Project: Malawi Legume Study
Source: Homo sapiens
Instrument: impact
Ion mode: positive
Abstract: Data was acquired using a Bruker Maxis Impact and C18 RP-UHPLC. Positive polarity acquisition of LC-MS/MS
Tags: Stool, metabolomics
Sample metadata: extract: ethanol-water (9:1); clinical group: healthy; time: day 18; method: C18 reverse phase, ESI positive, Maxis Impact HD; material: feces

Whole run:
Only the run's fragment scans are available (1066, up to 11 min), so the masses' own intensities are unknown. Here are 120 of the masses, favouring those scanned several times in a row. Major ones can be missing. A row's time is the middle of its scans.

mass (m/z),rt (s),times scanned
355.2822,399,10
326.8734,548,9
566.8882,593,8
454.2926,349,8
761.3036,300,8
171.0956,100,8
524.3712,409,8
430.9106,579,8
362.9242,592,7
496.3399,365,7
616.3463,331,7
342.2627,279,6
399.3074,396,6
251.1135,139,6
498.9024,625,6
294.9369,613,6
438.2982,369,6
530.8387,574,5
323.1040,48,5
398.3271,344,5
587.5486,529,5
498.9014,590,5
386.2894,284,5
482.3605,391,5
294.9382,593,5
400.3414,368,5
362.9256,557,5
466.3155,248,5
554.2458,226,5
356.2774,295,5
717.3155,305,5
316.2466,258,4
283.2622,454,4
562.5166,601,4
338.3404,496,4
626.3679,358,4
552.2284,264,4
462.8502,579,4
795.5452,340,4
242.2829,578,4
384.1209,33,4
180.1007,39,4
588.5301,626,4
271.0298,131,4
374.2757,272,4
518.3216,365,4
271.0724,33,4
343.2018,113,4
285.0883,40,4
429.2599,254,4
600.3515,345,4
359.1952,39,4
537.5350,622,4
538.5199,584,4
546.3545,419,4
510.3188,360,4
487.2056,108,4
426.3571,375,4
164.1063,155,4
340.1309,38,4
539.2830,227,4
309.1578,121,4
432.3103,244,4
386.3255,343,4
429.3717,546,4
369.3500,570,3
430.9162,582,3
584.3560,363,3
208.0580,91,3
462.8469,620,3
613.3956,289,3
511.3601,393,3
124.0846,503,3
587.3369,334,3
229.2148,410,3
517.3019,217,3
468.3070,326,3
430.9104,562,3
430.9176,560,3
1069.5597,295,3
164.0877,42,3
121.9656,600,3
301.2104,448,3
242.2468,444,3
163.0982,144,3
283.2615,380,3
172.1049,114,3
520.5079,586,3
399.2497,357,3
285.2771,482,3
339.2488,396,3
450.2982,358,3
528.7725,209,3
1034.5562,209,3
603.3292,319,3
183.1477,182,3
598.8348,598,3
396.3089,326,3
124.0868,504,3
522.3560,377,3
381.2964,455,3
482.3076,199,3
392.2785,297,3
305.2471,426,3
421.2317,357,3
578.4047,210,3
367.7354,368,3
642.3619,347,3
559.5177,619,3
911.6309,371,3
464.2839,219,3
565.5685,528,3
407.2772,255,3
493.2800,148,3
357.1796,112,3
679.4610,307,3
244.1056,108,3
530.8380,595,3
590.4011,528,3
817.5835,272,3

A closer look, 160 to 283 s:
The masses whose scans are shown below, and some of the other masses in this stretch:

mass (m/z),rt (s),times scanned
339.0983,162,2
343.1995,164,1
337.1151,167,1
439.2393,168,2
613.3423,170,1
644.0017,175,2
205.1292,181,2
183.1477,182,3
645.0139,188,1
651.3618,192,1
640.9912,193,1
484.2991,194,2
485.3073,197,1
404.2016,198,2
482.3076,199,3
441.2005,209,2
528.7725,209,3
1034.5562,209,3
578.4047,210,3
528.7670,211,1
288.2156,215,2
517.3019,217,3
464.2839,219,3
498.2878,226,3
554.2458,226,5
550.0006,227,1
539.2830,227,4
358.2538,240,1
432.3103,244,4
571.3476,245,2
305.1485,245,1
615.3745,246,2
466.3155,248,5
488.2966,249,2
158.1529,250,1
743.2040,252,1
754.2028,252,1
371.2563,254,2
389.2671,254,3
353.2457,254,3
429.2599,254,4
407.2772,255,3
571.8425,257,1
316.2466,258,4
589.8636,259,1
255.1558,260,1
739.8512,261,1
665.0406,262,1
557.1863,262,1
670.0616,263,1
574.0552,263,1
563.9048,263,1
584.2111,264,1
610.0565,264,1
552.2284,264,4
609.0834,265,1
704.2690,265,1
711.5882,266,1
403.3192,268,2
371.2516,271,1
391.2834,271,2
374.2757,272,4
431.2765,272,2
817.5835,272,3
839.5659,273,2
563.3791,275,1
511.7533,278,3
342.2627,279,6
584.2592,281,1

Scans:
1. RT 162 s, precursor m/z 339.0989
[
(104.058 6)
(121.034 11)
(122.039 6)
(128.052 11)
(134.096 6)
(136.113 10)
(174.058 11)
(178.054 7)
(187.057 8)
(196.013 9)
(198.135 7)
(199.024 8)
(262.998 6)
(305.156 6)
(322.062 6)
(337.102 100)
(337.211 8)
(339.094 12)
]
Best ion formula, uncertain: C15H19N2O5S+. A better scan would help confirm this. Some main peaks are unassigned, so the spectrum may be mixed.

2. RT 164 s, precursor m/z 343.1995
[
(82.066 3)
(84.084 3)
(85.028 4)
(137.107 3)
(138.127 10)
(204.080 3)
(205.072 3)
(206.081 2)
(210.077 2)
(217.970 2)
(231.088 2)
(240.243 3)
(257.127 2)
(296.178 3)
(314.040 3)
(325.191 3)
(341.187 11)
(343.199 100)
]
Low-mass fragments fit 138.127 C9H16N+, 137.107 C8H13N2+, 82.066 C5H8N+. Candidate ion formulas, none certain: C20H27N2O3+, score 0.32.

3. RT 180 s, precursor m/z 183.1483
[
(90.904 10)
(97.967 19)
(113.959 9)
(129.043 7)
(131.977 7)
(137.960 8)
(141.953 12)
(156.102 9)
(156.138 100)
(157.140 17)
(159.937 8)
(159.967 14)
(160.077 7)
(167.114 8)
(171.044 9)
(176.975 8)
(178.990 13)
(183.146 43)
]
Mass differences fit HCN to 156.138. C10H19N2O+; most likely C10H18N2O as [M+H]+. No structure assigned. A better scan would help confirm this.

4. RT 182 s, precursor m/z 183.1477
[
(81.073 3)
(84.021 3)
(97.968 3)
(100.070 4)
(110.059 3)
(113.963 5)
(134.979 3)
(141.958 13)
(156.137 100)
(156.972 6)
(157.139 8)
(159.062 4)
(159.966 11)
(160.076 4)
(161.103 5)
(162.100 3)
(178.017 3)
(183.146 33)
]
Mass differences fit HCN to 156.137. Best ion formula, uncertain: C10H19N2O+. A better scan would help confirm this.

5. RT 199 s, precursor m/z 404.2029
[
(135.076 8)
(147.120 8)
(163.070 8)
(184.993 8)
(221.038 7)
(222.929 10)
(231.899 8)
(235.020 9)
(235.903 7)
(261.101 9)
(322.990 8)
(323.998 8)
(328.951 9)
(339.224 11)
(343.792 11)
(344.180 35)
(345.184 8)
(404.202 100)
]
Mass differences fit C2H4O2 to 344.180. Best ion formula, uncertain: C20H31NNaO6+. A better scan would help confirm this.

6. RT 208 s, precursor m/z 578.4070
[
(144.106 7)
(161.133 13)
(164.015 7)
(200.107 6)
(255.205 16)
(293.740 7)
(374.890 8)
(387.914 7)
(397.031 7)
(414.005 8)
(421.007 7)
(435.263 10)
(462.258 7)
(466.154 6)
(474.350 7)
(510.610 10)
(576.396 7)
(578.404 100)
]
Best ion formula, uncertain: C33H56NO7+. A better scan would help confirm this.

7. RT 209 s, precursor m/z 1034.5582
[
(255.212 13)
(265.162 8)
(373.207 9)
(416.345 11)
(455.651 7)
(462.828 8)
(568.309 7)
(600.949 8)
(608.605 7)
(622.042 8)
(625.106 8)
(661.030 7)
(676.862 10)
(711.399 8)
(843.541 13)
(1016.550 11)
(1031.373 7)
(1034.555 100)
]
Mass differences fit H2O to 1016.550. [M+H]+ of C50H83NO21; a weak lead is Tomatine, CC1CCC2(NC1)OC1CC3C4CCC5CC(OC6OC(CO)C(OC7OC(CO)C(O)C(OC8OCC(O)C(O)C8O)C7OC7OC(CO)C(O)C(O)C7O)C(O)C6O)CCC5(C)C4CCC3(C)C1C2C or something close to it.

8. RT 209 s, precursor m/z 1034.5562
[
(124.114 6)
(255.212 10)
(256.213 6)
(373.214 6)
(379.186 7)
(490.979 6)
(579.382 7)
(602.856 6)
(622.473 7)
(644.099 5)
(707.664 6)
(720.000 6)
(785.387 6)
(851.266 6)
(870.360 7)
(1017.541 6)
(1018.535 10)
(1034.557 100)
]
[M+H]+ of C50H83NO21; a weak lead is Tomatine, CC1CCC2(NC1)OC1CC3C4CCC5CC(OC6OC(CO)C(OC7OC(CO)C(O)C(OC8OCC(O)C(O)C8O)C7OC7OC(CO)C(O)C(O)C7O)C(O)C6O)CCC5(C)C4CCC3(C)C1C2C or something close to it.

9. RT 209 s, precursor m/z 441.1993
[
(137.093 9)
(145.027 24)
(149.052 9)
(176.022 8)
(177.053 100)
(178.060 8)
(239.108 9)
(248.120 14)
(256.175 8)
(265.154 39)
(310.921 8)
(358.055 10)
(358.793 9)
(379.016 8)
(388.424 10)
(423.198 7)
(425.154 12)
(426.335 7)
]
Best ion formula, uncertain: C24H29N2O6+. Some main peaks are unassigned, so the spectrum may be mixed.

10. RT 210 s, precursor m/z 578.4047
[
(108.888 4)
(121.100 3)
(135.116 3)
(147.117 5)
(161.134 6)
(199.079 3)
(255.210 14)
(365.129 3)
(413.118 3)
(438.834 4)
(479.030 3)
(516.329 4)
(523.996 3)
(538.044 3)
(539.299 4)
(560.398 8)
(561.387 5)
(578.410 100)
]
Best ion formula, uncertain: C33H56NO7+.

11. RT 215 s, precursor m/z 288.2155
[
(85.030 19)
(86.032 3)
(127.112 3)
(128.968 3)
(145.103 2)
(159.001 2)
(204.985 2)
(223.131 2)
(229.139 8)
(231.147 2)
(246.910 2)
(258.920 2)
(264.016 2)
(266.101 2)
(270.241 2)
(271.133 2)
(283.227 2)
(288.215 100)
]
Best ion formula, uncertain: C15H30NO4+.

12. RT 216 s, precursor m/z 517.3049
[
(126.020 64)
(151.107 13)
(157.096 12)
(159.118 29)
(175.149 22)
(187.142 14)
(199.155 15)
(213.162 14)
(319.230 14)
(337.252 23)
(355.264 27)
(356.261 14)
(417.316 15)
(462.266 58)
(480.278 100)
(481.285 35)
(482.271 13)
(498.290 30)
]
Mass differences fit 2 H2O to 481.285. Low-mass fragments fit 159.118 C12H15+, 151.107 C5H15N2O3+, 126.020 C5H4NO3+.

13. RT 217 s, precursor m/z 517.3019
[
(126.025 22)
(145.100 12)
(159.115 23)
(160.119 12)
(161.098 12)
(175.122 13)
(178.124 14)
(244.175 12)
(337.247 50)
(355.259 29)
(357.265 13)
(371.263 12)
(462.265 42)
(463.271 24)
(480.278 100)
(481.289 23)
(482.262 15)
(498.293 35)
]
Mass differences fit H2O + NH3 to 482.262, 3 H2O to 463.271.

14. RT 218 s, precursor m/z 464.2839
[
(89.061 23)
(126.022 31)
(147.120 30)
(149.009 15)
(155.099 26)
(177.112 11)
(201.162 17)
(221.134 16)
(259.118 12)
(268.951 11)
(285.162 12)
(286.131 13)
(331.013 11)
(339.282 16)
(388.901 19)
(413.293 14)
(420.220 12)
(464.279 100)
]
Best ion formula, uncertain: C26H42NO4S+. A better scan would help confirm this.

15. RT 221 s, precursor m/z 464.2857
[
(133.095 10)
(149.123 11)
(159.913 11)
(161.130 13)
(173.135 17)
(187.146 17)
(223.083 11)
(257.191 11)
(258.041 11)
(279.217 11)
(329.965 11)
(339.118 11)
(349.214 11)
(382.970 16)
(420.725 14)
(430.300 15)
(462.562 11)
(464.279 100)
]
Mass differences fit H2S to 430.300. Best ion formula, uncertain: C26H42NO4S+. A better scan would help confirm this.

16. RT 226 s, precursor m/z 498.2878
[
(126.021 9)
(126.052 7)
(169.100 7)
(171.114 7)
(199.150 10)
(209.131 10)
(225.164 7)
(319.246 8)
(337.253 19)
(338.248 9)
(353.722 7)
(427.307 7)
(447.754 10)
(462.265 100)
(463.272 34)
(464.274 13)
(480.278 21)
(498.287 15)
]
Mass differences fit H2O to 480.278, 2 H2O to 462.265. Likely Taurocholic acid, CC(CCC(=O)NCCS(=O)(=O)O)C1CCC2C3C(O)CC4CC(O)CCC4(C)C3CC(O)C12C or a close isomer (C26H45NO7S, [M+H-H2O]+). Class: Steroids and steroid derivatives.

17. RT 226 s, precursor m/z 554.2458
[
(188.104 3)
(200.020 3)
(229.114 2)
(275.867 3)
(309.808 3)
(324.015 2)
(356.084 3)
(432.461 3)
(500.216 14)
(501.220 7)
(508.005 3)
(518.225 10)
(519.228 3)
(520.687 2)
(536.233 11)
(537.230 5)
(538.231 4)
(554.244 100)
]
Mass differences fit H2O to 536.233, 2 H2O to 518.225, 3 H2O to 500.216. Candidate ion formulas, none certain: C27H35F3N3O6+, score 0.11.

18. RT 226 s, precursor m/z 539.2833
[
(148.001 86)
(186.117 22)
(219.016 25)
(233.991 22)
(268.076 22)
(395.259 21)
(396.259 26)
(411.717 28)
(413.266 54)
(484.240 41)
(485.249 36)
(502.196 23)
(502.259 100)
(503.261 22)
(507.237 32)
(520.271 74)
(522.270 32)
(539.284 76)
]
Mass differences fit 3 H2O to 485.249.

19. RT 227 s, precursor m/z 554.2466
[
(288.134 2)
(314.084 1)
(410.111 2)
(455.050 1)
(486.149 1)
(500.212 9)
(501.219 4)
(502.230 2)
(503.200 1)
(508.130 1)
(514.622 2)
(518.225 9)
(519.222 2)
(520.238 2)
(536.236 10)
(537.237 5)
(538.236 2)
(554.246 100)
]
Mass differences fit H2O to 536.236, 2 H2O to 518.225, 3 H2O to 500.212.

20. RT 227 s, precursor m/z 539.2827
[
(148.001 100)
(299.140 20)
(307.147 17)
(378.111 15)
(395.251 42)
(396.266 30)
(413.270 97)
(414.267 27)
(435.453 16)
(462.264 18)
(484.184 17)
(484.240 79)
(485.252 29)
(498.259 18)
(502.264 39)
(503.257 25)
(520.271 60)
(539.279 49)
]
Mass differences fit 3 H2O to 485.252.

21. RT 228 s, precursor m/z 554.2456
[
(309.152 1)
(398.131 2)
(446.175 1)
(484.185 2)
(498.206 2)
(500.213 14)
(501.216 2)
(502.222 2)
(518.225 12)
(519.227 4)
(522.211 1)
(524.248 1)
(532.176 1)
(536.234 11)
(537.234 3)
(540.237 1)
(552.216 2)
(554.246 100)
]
Mass differences fit H2O to 536.234, 2 H2O to 518.225, 3 H2O to 500.213.

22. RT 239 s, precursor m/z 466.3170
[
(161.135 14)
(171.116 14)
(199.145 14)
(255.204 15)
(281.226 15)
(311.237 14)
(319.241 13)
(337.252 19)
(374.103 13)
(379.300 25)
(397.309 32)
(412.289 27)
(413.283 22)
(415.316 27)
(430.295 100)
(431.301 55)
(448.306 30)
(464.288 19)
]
Mass differences fit H2O to 448.306, 2 H2O to 430.295. The ion is C26H44NO6+. Some main peaks are unassigned, so the spectrum may be mixed.

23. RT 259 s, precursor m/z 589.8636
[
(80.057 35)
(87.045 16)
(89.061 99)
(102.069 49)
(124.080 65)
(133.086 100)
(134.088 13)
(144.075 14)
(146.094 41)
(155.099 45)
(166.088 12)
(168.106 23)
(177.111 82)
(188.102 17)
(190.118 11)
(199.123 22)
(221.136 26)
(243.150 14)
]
Low-mass fragments fit 166.088 C9H12NO2+, 89.061 C4H9O2+, 87.045 C4H7O2+. Often a marker: 89.061 (polyethylene glycol unit); isomers are possible.

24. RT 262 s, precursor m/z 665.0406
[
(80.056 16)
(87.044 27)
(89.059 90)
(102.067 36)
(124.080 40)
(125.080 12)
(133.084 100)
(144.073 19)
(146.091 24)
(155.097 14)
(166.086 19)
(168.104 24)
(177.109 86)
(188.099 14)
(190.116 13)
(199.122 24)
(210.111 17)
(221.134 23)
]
Low-mass fragments fit 89.059 C4H9O2+, 87.044 C4H7O2+. Often a marker: 89.059 (polyethylene glycol unit); isomers are possible.

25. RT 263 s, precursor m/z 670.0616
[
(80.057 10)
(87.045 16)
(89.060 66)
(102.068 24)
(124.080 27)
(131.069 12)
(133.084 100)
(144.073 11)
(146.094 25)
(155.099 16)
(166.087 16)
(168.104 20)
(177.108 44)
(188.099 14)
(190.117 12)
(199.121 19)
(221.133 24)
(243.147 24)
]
Low-mass fragments fit 89.060 C4H9O2+, 87.045 C4H7O2+. Often a marker: 89.060 (polyethylene glycol unit); isomers are possible.

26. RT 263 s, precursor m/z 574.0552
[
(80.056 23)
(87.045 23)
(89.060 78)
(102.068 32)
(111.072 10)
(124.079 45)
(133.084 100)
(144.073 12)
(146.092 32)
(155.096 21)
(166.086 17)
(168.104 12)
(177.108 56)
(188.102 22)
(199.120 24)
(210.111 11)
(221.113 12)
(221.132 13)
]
Low-mass fragments fit 89.060 C4H9O2+, 87.045 C4H7O2+. Often a marker: 89.060 (polyethylene glycol unit); isomers are possible.

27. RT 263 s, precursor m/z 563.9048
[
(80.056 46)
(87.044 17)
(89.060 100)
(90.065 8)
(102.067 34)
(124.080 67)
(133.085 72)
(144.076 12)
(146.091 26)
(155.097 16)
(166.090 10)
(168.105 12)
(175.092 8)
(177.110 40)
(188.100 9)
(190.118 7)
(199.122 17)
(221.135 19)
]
Low-mass fragments fit 144.076 C5H10N3O2+, 89.060 C4H9O2+, 87.044 C4H7O2+. Often a marker: 89.060 (polyethylene glycol unit); isomers are possible.

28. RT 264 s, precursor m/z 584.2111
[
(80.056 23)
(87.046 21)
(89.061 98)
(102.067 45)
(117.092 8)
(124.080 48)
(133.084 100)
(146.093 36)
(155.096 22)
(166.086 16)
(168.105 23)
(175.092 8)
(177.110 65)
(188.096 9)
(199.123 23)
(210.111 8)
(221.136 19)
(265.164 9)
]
Low-mass fragments fit 117.092 C6H13O2+, 89.061 C4H9O2+. Often a marker: 89.061 (polyethylene glycol unit); isomers are possible.

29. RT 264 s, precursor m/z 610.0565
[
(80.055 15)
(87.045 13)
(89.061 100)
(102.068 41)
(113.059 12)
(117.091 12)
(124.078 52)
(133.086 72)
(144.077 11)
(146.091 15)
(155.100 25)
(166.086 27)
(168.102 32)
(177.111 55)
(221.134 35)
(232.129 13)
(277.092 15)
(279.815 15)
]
Low-mass fragments fit 89.061 C4H9O2+, 87.045 C4H7O2+. Often a marker: 89.061 (polyethylene glycol unit); isomers are possible.

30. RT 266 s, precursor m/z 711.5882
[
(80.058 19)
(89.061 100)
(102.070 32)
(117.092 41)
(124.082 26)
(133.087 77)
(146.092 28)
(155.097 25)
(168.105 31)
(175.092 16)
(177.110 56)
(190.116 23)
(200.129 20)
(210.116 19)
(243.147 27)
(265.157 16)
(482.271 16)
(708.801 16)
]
Low-mass fragments fit 146.092 C5H12N3O2+, 117.092 C6H13O2+, 89.061 C4H9O2+. Often a marker: 89.061 (polyethylene glycol unit); isomers are possible.

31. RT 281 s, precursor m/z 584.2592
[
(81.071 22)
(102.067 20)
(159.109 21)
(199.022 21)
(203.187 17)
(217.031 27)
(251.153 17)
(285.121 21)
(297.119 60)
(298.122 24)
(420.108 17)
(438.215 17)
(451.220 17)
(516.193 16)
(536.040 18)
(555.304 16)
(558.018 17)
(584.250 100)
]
Mass differences fit C5H8 to 516.193. Low-mass fragments fit 81.071 C6H9+.

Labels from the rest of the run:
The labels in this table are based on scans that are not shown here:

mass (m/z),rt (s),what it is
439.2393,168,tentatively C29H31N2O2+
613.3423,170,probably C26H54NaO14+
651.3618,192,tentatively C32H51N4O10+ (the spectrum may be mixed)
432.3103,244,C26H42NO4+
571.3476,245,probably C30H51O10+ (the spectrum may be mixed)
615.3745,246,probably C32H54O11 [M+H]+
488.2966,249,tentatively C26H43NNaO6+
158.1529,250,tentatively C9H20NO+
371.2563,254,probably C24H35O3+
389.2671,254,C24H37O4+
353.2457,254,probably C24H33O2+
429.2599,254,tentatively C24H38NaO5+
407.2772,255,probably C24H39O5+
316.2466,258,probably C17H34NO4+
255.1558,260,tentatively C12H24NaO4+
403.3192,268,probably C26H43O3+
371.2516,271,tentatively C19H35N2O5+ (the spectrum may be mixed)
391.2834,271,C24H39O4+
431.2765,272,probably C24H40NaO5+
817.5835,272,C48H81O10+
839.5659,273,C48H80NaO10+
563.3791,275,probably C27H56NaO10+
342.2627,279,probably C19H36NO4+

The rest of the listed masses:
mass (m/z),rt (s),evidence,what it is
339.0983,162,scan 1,tentatively C15H19N2O5S+ (the spectrum may be mixed)
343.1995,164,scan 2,unlabelled
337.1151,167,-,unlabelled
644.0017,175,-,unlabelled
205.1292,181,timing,probably [M+Na]+ of the molecule that gives 183.1477 (C10H18N2O)
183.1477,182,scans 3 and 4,probably C10H18N2O [M+H]+
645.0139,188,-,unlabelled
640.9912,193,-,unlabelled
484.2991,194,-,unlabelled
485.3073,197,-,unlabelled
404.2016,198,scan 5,tentatively C20H31NNaO6+
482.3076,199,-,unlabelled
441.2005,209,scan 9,tentatively C24H29N2O6+ (the spectrum may be mixed)
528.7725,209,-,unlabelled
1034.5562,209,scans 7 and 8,"tentatively Tomatine or an isomer, C50H83NO21 [M+H]+"
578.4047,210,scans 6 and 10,tentatively C33H56NO7+
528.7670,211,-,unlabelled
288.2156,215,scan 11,tentatively C15H30NO4+
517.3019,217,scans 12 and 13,unlabelled
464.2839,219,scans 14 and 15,tentatively C26H42NO4S+
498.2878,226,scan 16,"likely Taurocholic acid or an isomer, C26H45NO7S [M+H-H2O]+"
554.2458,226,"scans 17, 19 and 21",unlabelled
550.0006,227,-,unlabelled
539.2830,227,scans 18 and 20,unlabelled
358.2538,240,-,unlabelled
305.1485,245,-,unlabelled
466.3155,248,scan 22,probably C26H44NO6+ (the spectrum may be mixed)
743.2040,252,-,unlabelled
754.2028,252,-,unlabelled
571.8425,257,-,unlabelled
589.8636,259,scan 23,unlabelled
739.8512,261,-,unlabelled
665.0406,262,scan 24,unlabelled
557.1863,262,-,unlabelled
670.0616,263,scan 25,unlabelled
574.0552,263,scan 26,unlabelled
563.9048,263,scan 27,unlabelled
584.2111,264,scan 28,unlabelled
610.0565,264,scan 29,unlabelled
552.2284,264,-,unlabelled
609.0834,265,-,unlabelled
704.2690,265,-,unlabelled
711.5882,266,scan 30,unlabelled
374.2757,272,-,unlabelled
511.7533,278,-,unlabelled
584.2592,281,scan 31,unlabelled

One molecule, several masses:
- At 182 s, 2 masses probably come from one molecule, C10H18N2O: 183.1477 [M+H]+ and 205.1292 [M+Na]+.